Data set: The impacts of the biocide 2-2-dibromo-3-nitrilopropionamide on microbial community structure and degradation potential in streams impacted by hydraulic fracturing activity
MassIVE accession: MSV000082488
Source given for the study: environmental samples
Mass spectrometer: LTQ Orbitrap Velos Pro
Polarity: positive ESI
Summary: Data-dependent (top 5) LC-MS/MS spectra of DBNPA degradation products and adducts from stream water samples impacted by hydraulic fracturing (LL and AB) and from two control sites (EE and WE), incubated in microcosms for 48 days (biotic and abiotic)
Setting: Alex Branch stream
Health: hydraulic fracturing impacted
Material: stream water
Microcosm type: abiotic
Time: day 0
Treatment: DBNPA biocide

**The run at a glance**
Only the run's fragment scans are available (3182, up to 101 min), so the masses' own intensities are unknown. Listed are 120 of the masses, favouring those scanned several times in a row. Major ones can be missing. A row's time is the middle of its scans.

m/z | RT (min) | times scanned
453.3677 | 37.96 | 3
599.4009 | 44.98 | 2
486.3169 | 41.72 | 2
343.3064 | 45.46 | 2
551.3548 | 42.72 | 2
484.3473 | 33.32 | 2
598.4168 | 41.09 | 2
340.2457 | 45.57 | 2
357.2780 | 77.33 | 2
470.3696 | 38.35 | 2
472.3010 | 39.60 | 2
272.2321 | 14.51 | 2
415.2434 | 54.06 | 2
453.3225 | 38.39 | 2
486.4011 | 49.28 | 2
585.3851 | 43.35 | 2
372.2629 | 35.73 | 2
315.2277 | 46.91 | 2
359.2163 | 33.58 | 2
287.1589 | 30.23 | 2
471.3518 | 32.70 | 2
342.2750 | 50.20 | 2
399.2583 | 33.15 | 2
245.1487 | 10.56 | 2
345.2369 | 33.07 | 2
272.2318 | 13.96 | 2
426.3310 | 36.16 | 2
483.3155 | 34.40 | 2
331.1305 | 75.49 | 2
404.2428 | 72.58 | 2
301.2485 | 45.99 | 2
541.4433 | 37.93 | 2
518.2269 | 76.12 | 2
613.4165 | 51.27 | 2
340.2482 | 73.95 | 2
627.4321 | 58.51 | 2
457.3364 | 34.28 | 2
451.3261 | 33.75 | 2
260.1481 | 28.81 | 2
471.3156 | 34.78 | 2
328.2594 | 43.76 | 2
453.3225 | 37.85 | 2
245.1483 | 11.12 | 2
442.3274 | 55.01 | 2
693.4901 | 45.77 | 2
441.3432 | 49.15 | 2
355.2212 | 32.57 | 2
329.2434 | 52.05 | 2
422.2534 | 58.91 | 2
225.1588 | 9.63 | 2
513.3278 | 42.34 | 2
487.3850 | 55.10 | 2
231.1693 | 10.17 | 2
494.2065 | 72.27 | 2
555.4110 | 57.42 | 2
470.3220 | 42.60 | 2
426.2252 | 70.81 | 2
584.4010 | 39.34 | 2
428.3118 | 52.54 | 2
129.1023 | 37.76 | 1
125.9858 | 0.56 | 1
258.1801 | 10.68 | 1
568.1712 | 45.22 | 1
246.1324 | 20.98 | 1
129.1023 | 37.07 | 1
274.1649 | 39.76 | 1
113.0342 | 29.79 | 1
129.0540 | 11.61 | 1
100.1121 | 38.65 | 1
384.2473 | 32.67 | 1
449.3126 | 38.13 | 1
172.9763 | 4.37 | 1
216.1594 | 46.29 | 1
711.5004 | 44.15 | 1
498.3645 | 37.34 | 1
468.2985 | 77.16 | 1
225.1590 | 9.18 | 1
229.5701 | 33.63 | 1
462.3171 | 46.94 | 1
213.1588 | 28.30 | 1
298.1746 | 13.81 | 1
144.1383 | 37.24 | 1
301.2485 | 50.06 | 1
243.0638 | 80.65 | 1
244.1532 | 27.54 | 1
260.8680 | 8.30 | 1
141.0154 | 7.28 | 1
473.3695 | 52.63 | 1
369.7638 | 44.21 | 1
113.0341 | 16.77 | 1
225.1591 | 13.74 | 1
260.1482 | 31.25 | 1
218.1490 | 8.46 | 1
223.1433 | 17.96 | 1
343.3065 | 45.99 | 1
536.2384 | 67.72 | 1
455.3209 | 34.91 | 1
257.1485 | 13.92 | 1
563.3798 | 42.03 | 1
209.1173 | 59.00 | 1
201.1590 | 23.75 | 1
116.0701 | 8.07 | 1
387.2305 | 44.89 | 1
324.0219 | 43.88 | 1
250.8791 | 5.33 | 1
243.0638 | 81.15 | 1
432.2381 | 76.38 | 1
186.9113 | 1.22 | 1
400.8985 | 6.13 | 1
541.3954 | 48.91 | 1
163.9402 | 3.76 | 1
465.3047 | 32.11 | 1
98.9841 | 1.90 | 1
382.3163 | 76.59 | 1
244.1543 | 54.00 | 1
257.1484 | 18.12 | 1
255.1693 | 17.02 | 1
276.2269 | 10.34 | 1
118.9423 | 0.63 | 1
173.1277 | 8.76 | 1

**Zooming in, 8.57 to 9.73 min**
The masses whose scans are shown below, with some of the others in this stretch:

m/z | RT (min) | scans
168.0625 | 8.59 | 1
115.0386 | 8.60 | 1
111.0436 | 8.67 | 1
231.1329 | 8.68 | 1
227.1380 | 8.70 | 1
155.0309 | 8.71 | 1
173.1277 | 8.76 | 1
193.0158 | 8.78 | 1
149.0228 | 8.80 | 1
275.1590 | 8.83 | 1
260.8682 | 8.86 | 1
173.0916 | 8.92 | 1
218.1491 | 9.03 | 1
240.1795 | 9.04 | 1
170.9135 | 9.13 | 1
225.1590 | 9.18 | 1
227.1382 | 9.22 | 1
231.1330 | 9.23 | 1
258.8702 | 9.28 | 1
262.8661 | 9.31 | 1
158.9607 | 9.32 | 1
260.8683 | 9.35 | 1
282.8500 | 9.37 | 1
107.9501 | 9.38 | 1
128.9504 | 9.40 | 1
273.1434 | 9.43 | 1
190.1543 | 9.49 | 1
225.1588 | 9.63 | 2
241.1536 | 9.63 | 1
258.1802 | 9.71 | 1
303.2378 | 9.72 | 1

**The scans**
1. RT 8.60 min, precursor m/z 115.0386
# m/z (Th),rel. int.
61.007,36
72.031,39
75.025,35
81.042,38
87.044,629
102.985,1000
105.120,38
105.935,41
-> Ion C5H7O3+, likely [M+H]+ of C5H6O3; structure open. Some main peaks are unassigned, so the spectrum may be mixed.

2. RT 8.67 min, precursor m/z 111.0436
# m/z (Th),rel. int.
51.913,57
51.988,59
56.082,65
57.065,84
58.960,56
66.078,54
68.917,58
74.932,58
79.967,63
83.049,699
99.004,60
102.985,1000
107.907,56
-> Tentative composition C6H7O2+. Another ion of the same compound would help confirm this. Some main peaks are unassigned, so the spectrum may be mixed.

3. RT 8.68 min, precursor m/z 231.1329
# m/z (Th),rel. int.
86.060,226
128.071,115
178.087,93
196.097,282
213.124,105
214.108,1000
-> Composition C10H19N2O4+; not identified further. Estimated probability 0.96. Likely class: Carboxylic acids and derivatives.
Peaks: 86.060 C4H8NO+; 128.071 C6H10NO2+; 178.087 C10H12NO2+ loss of 2 H2O + NH3; 196.097 C10H14NO3+ loss of H2O + NH3; 213.124 C10H17N2O3+ loss of H2O; 214.108 C10H16NO4+ loss of NH3

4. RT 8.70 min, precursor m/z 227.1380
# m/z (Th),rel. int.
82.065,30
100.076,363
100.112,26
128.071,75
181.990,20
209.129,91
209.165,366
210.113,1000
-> Tentative composition C11H19N2O3+. Estimated probability 0.63.
Peaks: 100.076 C5H10NO+; 128.071 C6H10NO2+ loss of C5H9NO; 209.129 C11H17N2O2+ loss of H2O; 210.113 C11H16NO3+ loss of NH3

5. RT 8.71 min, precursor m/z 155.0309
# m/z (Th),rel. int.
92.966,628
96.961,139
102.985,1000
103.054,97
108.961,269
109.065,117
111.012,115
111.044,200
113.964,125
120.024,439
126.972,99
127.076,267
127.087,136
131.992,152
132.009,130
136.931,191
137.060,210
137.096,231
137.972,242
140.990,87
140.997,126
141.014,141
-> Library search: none. Formula: undetermined.

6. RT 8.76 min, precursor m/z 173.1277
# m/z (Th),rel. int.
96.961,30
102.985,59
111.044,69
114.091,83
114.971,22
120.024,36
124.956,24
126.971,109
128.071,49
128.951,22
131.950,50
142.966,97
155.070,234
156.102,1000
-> Ion C8H17N2O2+, likely [M+H]+ of C8H16N2O2; structure open. Estimated probability 0.74.
Structure candidates for C8H16N2O2 [M+H]+, most likely first: N',N'-dimethylhexanediamide, CN(C)C(=O)CCCCC(N)=O 0.15; none of these 0.85
Peaks: 114.091 C6H12NO+ loss of C2H5NO; 128.071 C6H10NO2+ loss of C2H7N; 156.102 C8H14NO2+ loss of NH3

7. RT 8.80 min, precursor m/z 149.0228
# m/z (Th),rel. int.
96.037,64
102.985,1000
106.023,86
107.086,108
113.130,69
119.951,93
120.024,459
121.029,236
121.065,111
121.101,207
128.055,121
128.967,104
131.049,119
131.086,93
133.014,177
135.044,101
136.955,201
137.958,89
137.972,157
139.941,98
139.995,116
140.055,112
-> Tentative composition C8H5O3+. This spectrum alone may not be enough to confirm it. Some main peaks are unassigned, so the spectrum may be mixed.

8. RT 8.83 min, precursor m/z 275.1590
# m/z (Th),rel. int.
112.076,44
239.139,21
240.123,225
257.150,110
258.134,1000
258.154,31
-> Ion C12H23N2O5+, likely [M+H]+ of C12H22N2O5; structure open. Estimated probability 0.74. Likely class: Carboxylic acids and derivatives.
Peaks: 112.076 C6H10NO+; 240.123 C12H18NO4+ loss of H2O + NH3; 257.150 C12H21N2O4+ loss of H2O; 258.134 C12H20NO5+ loss of NH3

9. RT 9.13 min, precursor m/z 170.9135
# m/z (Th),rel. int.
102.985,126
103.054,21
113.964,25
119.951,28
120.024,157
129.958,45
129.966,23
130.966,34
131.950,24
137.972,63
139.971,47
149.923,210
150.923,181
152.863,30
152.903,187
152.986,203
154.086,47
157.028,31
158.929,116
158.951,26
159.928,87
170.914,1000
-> Reads as inorganic or metal-containing ion. Estimated probability 0.80.

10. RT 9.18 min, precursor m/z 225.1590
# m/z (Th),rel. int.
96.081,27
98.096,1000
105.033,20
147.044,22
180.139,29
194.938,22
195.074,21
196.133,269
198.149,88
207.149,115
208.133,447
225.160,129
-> Composition C12H21N2O2+; not identified further. Estimated probability 1.00.
Peaks: 98.096 C6H12N+; 196.133 C11H18NO2+ loss of CH3N; 198.149 C11H20NO2+ loss of HCN; 207.149 C12H19N2O+ loss of H2O; 208.133 C12H18NO2+ loss of NH3; 225.160 C12H21N2O2+ precursor

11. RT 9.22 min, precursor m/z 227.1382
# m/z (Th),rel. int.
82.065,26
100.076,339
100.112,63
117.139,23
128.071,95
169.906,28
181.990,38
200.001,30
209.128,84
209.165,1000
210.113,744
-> Tentative composition C11H19N2O3+. Estimated probability 0.63.
Peaks: 100.076 C5H10NO+; 100.112 C6H14N+; 128.071 C6H10NO2+ loss of C5H9NO; 209.128 C11H17N2O2+ loss of H2O; 210.113 C11H16NO3+ loss of NH3

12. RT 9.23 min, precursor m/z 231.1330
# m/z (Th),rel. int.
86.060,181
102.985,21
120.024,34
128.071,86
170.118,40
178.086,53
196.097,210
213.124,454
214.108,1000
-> Composition C10H19N2O4+; not identified further. Estimated probability 0.96. Likely class: Carboxylic acids and derivatives.
Peaks: 86.060 C4H8NO+; 128.071 C6H10NO2+; 170.118 C9H16NO2+ loss of CH3NO2; 178.086 C10H12NO2+ loss of 2 H2O + NH3; 196.097 C10H14NO3+ loss of H2O + NH3; 213.124 C10H17N2O3+ loss of H2O; 214.108 C10H16NO4+ loss of NH3

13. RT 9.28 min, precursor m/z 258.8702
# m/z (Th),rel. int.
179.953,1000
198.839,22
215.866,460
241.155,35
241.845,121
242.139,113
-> Reads as inorganic or metal-containing ion. Estimated probability 0.80.

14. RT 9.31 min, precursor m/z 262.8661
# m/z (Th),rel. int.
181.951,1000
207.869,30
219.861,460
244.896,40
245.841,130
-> Reads as inorganic or metal-containing ion. Estimated probability 0.80.

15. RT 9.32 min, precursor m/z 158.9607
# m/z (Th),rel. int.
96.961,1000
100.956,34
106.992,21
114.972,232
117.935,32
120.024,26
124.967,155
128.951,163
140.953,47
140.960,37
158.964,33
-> Reads as inorganic or metal-containing ion. Estimated probability 0.80.

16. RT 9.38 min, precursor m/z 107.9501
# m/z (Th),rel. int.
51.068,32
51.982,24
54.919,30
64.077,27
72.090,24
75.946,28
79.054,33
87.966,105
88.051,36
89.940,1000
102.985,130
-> Reads as inorganic or metal-containing ion. Estimated probability 0.80.

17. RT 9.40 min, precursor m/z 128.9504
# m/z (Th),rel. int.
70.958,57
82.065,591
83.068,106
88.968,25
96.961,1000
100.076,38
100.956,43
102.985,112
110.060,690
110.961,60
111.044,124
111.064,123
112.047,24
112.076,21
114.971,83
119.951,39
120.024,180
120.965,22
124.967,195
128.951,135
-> Ion C2H3Cl2O2+, likely [M+H]+ of C2H2Cl2O2; structure open. Some main peaks are unassigned, so the spectrum may be mixed.

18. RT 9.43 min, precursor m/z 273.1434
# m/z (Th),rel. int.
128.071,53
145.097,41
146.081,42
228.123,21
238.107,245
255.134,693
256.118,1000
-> Ion C12H21N2O5+, likely [M+H]+ of C12H20N2O5; structure open. Estimated probability 0.86.
Peaks: 128.071 C6H10NO2+; 145.097 C6H13N2O2+; 146.081 C6H12NO3+; 238.107 C12H16NO4+ loss of H2O + NH3; 255.134 C12H19N2O4+ loss of H2O; 256.118 C12H18NO5+ loss of NH3

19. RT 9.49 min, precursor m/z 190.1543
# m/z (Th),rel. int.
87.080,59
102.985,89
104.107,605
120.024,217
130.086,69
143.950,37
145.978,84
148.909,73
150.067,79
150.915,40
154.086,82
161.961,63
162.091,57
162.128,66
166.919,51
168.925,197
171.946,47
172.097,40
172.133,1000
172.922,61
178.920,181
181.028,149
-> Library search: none. Formula: undetermined.

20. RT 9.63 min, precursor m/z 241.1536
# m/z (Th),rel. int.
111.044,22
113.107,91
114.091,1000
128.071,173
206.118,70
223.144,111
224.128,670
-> Composition C12H21N2O3+; not identified further. Estimated probability 0.99.
Peaks: 113.107 C6H13N2+; 114.091 C6H12NO+; 128.071 C6H10NO2+; 206.118 C12H16NO2+ loss of H2O + NH3; 223.144 C12H19N2O2+ loss of H2O; 224.128 C12H18NO3+ loss of NH3

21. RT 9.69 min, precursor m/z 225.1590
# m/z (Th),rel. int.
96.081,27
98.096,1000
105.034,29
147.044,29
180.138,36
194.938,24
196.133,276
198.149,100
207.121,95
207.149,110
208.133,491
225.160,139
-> Composition C12H21N2O2+; not identified further. Estimated probability 0.99.
Peaks: 98.096 C6H12N+; 196.133 C11H18NO2+ loss of CH3N; 198.149 C11H20NO2+ loss of HCN; 207.149 C12H19N2O+ loss of H2O; 208.133 C12H18NO2+ loss of NH3; 225.160 C12H21N2O2+ precursor

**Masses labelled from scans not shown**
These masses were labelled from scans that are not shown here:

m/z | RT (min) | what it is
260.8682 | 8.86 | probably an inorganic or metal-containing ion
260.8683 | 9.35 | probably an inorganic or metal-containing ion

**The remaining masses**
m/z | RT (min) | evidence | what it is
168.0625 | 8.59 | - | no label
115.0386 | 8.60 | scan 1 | probably C5H6O3 [M+H]+ (the spectrum may be mixed)
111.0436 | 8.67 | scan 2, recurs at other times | tentatively C6H7O2+ (the spectrum may be mixed) (perhaps background, or a peak's tail)
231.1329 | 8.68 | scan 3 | C10H19N2O4+
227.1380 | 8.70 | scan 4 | tentatively C11H19N2O3+
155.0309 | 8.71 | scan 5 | no label
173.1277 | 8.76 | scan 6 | probably C8H16N2O2 [M+H]+
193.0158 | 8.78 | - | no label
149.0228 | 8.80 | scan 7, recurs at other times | tentatively C8H5O3+ (the spectrum may be mixed) (perhaps background, or a peak's tail)
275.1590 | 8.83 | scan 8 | probably C12H22N2O5 [M+H]+
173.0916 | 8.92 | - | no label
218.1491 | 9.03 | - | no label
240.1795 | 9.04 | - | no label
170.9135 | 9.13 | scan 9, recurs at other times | probably an inorganic or metal-containing ion (perhaps background, or a peak's tail)
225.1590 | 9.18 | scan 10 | C12H21N2O2+
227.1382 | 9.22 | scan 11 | tentatively C11H19N2O3+
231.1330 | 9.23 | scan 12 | C10H19N2O4+
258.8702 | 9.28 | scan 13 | probably an inorganic or metal-containing ion
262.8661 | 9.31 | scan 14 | probably an inorganic or metal-containing ion
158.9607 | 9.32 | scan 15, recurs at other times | probably an inorganic or metal-containing ion (perhaps background, or a peak's tail)
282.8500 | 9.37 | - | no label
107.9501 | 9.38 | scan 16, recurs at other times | probably an inorganic or metal-containing ion (perhaps background, or a peak's tail)
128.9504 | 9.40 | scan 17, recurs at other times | probably C2H2Cl2O2 [M+H]+ (the spectrum may be mixed) (perhaps background, or a peak's tail)
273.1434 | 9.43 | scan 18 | probably C12H20N2O5 [M+H]+
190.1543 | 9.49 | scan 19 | no label
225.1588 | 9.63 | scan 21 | C12H21N2O2+
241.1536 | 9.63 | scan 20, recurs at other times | C12H21N2O3+ (perhaps background, or a peak's tail)
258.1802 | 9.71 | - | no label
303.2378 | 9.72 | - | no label